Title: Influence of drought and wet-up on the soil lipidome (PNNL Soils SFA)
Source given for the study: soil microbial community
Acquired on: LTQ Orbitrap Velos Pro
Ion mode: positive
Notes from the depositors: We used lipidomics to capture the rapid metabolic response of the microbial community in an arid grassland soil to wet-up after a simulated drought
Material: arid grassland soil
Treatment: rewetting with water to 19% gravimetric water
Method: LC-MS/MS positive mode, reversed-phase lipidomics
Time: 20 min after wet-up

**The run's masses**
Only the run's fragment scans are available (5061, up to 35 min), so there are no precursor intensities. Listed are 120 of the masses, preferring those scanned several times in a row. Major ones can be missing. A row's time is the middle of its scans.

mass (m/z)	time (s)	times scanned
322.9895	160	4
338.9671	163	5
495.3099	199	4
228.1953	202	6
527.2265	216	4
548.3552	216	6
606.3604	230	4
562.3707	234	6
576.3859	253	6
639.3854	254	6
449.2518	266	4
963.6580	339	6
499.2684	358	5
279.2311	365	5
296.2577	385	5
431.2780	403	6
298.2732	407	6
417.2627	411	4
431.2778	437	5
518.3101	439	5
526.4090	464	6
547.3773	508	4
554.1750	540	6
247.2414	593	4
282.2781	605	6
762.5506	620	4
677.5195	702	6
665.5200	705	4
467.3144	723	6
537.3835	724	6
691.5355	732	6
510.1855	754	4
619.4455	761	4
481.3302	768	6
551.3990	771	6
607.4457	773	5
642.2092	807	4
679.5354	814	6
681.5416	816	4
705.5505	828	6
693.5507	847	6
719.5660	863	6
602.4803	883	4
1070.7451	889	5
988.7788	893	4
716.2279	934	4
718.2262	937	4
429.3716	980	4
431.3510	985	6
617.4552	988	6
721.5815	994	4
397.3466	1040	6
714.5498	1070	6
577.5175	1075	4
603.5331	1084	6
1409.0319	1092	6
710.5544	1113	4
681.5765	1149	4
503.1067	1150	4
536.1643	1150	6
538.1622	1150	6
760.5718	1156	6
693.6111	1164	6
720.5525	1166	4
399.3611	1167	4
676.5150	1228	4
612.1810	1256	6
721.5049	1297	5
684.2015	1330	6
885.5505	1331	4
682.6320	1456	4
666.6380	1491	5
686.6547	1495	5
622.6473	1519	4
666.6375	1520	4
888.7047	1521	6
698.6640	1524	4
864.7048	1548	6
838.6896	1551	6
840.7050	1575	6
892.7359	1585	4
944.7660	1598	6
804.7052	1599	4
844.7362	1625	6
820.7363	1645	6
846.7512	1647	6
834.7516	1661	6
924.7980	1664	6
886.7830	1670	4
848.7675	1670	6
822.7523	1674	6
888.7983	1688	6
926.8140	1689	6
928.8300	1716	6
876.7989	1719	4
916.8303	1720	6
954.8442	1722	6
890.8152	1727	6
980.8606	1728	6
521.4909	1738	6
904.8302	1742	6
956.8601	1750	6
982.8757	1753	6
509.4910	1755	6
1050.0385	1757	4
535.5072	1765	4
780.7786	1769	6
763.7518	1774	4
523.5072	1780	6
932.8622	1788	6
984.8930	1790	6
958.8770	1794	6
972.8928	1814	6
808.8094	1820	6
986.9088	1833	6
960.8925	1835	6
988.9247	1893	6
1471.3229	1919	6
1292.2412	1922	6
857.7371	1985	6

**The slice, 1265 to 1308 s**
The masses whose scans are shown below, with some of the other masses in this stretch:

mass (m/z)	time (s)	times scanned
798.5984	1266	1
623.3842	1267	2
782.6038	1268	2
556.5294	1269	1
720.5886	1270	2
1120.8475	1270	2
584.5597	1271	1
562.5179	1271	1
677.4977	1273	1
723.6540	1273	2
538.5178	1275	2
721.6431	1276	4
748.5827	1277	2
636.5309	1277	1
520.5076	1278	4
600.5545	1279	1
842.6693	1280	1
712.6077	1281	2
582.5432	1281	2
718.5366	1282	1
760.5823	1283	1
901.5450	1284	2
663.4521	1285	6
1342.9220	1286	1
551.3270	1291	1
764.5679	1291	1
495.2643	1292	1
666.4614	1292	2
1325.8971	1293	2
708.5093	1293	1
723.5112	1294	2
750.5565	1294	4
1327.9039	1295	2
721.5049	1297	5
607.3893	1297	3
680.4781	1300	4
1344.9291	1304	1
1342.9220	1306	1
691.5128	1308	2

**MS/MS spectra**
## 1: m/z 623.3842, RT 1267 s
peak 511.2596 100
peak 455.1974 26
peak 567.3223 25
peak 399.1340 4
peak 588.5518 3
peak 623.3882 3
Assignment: C38H56O5P+ fits the precursor's mass; [M+H]+ of C38H55O5P. Structure not assigned.
Fragment ions: 455.1974: C26H32O5P+; 511.2596: C30H40O5P+; 567.3223: C34H48O5P+; 623.3882: precursor

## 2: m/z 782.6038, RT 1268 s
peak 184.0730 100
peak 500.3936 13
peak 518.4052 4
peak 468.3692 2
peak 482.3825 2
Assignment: The ion is C45H85NO7P+. Confidence 0.99.
Fragment ions: 184.0730: C5H15NO4P+

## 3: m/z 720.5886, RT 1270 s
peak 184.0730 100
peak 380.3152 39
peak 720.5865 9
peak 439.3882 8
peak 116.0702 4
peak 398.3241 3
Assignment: Level 3: PC O-32:0 | C40H82NO7P | [M+H]+. Only the total of carbons and double bonds is known.
Fragment ions: 116.0702: C5H10NO2+; 184.0730: C5H15NO4P+; 380.3152: C23H42NO3+; 720.5865: precursor

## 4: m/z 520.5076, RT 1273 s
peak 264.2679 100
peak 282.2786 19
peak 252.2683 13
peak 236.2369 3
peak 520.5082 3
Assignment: The ion is C34H66NO2+. Confidence 1.00.
Fragment ions: 252.2683: C17H34N+; 264.2679: C18H34N+; 282.2786: C18H36NO+; 520.5082: precursor

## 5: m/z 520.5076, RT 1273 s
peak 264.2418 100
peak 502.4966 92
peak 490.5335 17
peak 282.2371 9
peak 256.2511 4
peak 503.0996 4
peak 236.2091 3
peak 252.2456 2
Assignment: Ion formula probably C34H66NO2+. This scan alone may not settle the call. Much of the strong signal is not assigned to this ion.

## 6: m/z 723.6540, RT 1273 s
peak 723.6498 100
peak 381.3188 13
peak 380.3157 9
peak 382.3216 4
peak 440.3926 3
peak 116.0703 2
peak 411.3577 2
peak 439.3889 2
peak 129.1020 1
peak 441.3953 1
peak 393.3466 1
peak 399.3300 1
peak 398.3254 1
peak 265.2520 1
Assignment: Fragments with one fitting formula: 129.1020 C6H13N2O+, 116.0703 C5H10NO2+. Formula: undetermined. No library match.

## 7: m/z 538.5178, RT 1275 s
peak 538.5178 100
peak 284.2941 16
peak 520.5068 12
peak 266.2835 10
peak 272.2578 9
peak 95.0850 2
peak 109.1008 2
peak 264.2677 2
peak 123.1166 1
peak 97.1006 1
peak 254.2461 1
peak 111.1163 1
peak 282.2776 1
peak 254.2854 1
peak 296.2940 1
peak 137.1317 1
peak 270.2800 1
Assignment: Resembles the [M+H]+ spectrum of Cer 36:0;O2 (m/z 568.5663); the precursor differs by -C2H6. That gives C34H67NO3 ([M+H]+). The scaffold is a hypothesis.
Fragment ions: 95.0850: C7H11+; 97.1006: C7H13+; 109.1008: C8H13+; 111.1163: C8H15+; 123.1166: C9H15+; 137.1317: C10H17+; 254.2461: C16H32NO+; 266.2835: C18H36N+; 272.2578: C16H34NO2+; 282.2776: C18H36NO+; 284.2941: C18H38NO+; 520.5068: C34H66NO2+; 538.5178: precursor

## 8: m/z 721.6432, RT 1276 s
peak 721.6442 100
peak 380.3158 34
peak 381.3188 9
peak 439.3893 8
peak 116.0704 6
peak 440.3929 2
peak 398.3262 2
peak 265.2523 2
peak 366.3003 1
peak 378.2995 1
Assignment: Ranked ion formulas (unconfirmed): C44H85N2O5+, score 0.75. Assuming C44H85N2O5+: fragment formulas: 439.3893 C26H51N2O3+, 398.3262 C23H44NO4+, 380.3158 C23H42NO3+, 265.2523 C18H33O+, 116.0704 C5H10NO2+. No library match.

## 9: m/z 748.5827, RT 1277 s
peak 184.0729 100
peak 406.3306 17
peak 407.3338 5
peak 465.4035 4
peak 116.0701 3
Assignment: PC 33:0, C41H82NO8P, [M+H]+; phosphatidylcholine by its class-specific fragments.
Fragment ions: 184.0729: C5H15NO4P+; 406.3306: C25H44NO3+

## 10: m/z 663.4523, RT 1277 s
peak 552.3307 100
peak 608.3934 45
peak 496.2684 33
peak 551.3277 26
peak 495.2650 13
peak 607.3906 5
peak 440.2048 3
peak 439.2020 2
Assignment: Likely formula C42H63O4P ([M+H]+, ion C42H64O4P+). Much of the strong signal is not assigned to this ion.

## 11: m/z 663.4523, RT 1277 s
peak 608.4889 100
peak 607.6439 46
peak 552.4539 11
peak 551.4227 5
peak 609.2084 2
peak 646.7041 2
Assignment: Ion formula probably C42H64O4P+. This scan alone may not settle the call. Much of the strong signal is not assigned to this ion.

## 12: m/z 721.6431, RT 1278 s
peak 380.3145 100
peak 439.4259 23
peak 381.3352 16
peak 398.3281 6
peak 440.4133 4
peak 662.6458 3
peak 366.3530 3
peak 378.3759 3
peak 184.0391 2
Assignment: Ranked ion formulas (unconfirmed): C44H85N2O5+, score 0.79. Assuming C44H85N2O5+: assigned ions: 439.4259 C27H55N2O2+, 381.3352 C24H45O3+, 380.3145 C23H42NO3+. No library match.

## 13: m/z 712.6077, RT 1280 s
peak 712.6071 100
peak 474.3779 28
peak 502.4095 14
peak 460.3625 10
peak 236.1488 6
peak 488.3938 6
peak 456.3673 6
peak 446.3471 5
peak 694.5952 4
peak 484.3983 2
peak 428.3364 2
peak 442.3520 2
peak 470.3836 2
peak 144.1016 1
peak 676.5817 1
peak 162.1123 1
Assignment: DGTS 32:0, C42H81NO7, [M+H]+; DGTS or DGTA betaine lipid by its class-specific fragments. Sum composition; the individual chains are not resolved.
Fragment ions: 144.1016: C7H14NO2+; 236.1488: C10H22NO5+; 428.3364: C24H46NO5+; 442.3520: C25H48NO5+; 446.3471: C24H48NO6+; 456.3673: C26H50NO5+; 460.3625: C25H50NO6+; 470.3836: C27H52NO5+; 474.3779: C26H52NO6+; 484.3983: C28H54NO5+; 488.3938: C27H54NO6+; 502.4095: C28H56NO6+; 694.5952: C42H80NO6+; 712.6071: precursor

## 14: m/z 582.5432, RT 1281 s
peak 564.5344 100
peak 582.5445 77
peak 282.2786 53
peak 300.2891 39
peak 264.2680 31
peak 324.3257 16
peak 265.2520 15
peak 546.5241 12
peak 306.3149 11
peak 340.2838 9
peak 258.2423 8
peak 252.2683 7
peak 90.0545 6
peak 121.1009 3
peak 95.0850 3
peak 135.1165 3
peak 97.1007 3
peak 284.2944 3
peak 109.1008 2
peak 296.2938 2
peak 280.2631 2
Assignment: The ion is C36H72NO4+. Confidence 1.00. Class: Sphingolipids.
Fragment ions: 90.0545: C3H8NO2+; 252.2683: C17H34N+; 258.2423: C15H32NO2+; 264.2680: C18H34N+; 265.2520: C18H33O+; 282.2786: C18H36NO+; 300.2891: C18H38NO2+; 306.3149: C21H40N+; 324.3257: C21H42NO+; 340.2838: C20H38NO3+; 546.5241: C36H68NO2+; 564.5344: C36H70NO3+; 582.5445: precursor

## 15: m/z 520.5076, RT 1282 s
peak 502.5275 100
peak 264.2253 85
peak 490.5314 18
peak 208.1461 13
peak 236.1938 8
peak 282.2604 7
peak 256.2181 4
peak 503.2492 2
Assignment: Appears at about the same time as scan 7, and the two masses fit one molecule, C34H67NO3, as [M+H]+ there and [M+H-H2O]+ here. The ion is then C34H66NO2+.

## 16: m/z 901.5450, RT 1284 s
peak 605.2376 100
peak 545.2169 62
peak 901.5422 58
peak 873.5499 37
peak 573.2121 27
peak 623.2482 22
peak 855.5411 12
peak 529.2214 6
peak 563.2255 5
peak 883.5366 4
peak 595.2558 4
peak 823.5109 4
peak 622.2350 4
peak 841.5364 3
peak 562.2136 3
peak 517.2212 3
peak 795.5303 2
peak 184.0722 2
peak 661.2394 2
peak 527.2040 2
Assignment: Ion formula probably C55H73N4O7+. Confidence 0.64.
Possible structures for C55H72N4O7 [M+H]+ (probability): C=Cc1c(C)c2cc3nc(c4c5[nH]c(cc6nc(cc1[nH]2)C(C=O)=C6CC)c(C)c5C(=O)C4(O)C(=O)OC)C(CCC(=O)OCC=C(C)CCCC(C)CCCC(C)CCCC(C)C)C3C 0.43; not listed 0.57
Fragment ions: 545.2169: C33H29N4O4+; 563.2255: C33H31N4O5+; 573.2121: C34H29N4O5+; 605.2376: C35H33N4O6+; 623.2482: C35H35N4O7+; 855.5411: C54H71N4O5+; 873.5499: C54H73N4O6+; 883.5366: C55H71N4O6+; 901.5422: precursor

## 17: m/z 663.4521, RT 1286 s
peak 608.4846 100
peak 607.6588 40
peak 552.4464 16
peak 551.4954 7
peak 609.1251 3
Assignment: The ion is C42H64O4P+. This scan alone may not settle the call.

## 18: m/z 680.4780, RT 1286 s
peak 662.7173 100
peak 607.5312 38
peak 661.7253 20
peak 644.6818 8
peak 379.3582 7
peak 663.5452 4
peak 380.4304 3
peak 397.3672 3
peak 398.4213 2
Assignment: Ion formula probably C42H67NO4P+. Another ion of the same compound would help confirm this. Much of the strong signal is not assigned to this ion.

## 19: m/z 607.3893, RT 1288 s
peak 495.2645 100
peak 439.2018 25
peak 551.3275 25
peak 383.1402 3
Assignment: Likely formula C38H55O4P ([M+H]+, ion C38H56O4P+). Confidence 0.88. Class: Organic phosphoric acids and derivatives.
Possible structures for C38H55O4P [M+H]+ (probability): CC(C)(C)c1ccc(OP(=O)(Oc2ccc(C(C)(C)C)cc2C(C)(C)C)Oc2ccc(C(C)(C)C)cc2C(C)(C)C)cc1 (in silico) 0.16; (2-tert-butylphenyl) bis(2,4-ditert-butylphenyl) phosphate, CC(C)(C)c1ccc(OP(=O)(Oc2ccccc2C(C)(C)C)Oc2ccc(C(C)(C)C)cc2C(C)(C)C)c(C(C)(C)C)c1 0.04; not listed 0.80
Fragment ions: 439.2018: C26H32O4P+; 495.2645: C30H40O4P+; 551.3275: C34H48O4P+

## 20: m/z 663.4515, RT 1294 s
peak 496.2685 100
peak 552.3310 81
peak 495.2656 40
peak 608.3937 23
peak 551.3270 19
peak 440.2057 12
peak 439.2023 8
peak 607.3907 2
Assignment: The ion is C42H64O4P+.

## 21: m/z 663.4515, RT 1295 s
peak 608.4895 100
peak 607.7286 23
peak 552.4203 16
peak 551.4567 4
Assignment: The ion is C42H64O4P+. This scan alone may not settle the call. Much of the strong signal is not assigned to this ion.

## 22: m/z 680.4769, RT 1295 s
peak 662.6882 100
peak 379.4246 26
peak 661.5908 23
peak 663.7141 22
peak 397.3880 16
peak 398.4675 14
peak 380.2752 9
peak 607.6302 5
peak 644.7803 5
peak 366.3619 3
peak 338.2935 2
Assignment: Ion formula probably C42H67NO4P+. Another ion of the same compound would help confirm this. Much of the strong signal is not assigned to this ion.

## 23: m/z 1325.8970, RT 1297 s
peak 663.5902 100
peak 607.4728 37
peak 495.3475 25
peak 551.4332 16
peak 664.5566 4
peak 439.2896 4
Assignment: Ion formula probably C84H127O8P2+. Another ion of the same compound would help confirm this. Much of the strong signal is not assigned to this ion.

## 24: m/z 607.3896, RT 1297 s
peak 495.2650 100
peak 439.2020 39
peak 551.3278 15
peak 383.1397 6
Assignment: Likely formula C38H55O4P ([M+H]+, ion C38H56O4P+). Confidence 0.88. Class: Organic phosphoric acids and derivatives.
Possible structures for C38H55O4P [M+H]+ (probability): CC(C)(C)c1ccc(OP(=O)(Oc2ccc(C(C)(C)C)cc2C(C)(C)C)Oc2ccc(C(C)(C)C)cc2C(C)(C)C)cc1 (in silico) 0.16; (2-tert-butylphenyl) bis(2,4-ditert-butylphenyl) phosphate, CC(C)(C)c1ccc(OP(=O)(Oc2ccccc2C(C)(C)C)Oc2ccc(C(C)(C)C)cc2C(C)(C)C)c(C(C)(C)C)c1 0.04; not listed 0.80
Fragment ions: 383.1397: C22H24O4P+; 439.2020: C26H32O4P+; 495.2650: C30H40O4P+; 551.3278: C34H48O4P+

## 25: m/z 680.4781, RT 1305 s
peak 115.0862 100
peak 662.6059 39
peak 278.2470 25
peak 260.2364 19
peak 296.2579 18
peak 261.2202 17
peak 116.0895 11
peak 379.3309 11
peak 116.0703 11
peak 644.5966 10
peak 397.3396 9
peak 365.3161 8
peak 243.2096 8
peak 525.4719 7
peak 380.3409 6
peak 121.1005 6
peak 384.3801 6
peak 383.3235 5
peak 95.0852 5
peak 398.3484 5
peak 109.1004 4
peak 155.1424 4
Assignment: The ion is C42H67NO4P+. Another ion of the same compound would help confirm this.

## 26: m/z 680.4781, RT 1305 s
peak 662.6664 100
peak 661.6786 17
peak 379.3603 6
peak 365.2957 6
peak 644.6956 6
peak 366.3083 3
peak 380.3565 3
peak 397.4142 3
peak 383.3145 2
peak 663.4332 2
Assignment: Ion formula probably C42H67NO4P+. Another ion of the same compound would help confirm this. Much of the strong signal is not assigned to this ion.

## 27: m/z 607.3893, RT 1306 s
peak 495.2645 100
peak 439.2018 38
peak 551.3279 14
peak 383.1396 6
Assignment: Likely formula C38H55O4P ([M+H]+, ion C38H56O4P+). Confidence 0.88.
Possible structures for C38H55O4P [M+H]+ (probability): CC(C)(C)c1ccc(OP(=O)(Oc2ccc(C(C)(C)C)cc2C(C)(C)C)Oc2ccc(C(C)(C)C)cc2C(C)(C)C)cc1 (in silico) 0.16; (2-tert-butylphenyl) bis(2,4-ditert-butylphenyl) phosphate, CC(C)(C)c1ccc(OP(=O)(Oc2ccccc2C(C)(C)C)Oc2ccc(C(C)(C)C)cc2C(C)(C)C)c(C(C)(C)C)c1 0.04; not listed 0.80
Fragment ions: 383.1396: C22H24O4P+; 439.2018: C26H32O4P+; 495.2645: C30H40O4P+; 551.3279: C34H48O4P+

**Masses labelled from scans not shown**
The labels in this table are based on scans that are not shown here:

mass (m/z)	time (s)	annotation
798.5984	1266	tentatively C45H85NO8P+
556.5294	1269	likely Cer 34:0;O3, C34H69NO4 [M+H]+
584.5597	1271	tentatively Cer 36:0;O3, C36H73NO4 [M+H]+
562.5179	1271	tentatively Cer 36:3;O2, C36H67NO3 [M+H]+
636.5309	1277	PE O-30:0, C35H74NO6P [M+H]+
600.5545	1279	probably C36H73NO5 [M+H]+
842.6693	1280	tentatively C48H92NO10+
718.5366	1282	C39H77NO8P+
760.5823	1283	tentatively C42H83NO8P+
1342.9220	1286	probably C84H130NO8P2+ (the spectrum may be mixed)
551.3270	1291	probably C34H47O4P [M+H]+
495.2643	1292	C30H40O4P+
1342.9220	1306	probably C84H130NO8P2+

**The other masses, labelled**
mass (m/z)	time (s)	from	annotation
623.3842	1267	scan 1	probably C38H55O5P [M+H]+
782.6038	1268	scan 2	C45H85NO7P+
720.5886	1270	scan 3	PC O-32:0, C40H82NO7P [M+H]+
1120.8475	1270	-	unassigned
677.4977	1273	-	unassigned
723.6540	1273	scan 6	unassigned
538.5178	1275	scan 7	probably C34H67NO3 [M+H]+
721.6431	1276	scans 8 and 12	unassigned
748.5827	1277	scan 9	PC 33:0, C41H82NO8P [M+H]+
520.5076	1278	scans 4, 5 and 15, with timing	probably [M+H-H2O]+ of the molecule that gives 538.5178 (C34H67NO3)
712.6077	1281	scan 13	DGTS 32:0, C42H81NO7 [M+H]+
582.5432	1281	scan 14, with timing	probably [M+H-H2O]+ of the molecule that gives 600.5545 (C36H73NO5)
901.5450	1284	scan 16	tentatively C55H73N4O7+
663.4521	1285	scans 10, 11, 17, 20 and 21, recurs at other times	probably C42H63O4P [M+H]+ (the spectrum may be mixed) (perhaps background, or a peak's tail)
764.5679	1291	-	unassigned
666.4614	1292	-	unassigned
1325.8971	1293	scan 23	tentatively C84H127O8P2+ (the spectrum may be mixed)
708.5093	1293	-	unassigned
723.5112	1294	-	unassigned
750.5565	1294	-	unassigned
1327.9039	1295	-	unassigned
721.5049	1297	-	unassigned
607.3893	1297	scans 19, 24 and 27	probably C38H55O4P [M+H]+
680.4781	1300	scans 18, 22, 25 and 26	tentatively C42H67NO4P+ (the spectrum may be mixed)
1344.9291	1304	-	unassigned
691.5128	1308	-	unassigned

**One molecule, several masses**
- At 1275 s, 2 masses probably come from one molecule, C34H67NO3: 538.5178 [M+H]+ and 520.5076 [M+H-H2O]+.
- At 1279 s, 2 masses probably come from one molecule, C36H73NO5: 600.5545 [M+H]+ and 582.5432 [M+H-H2O]+.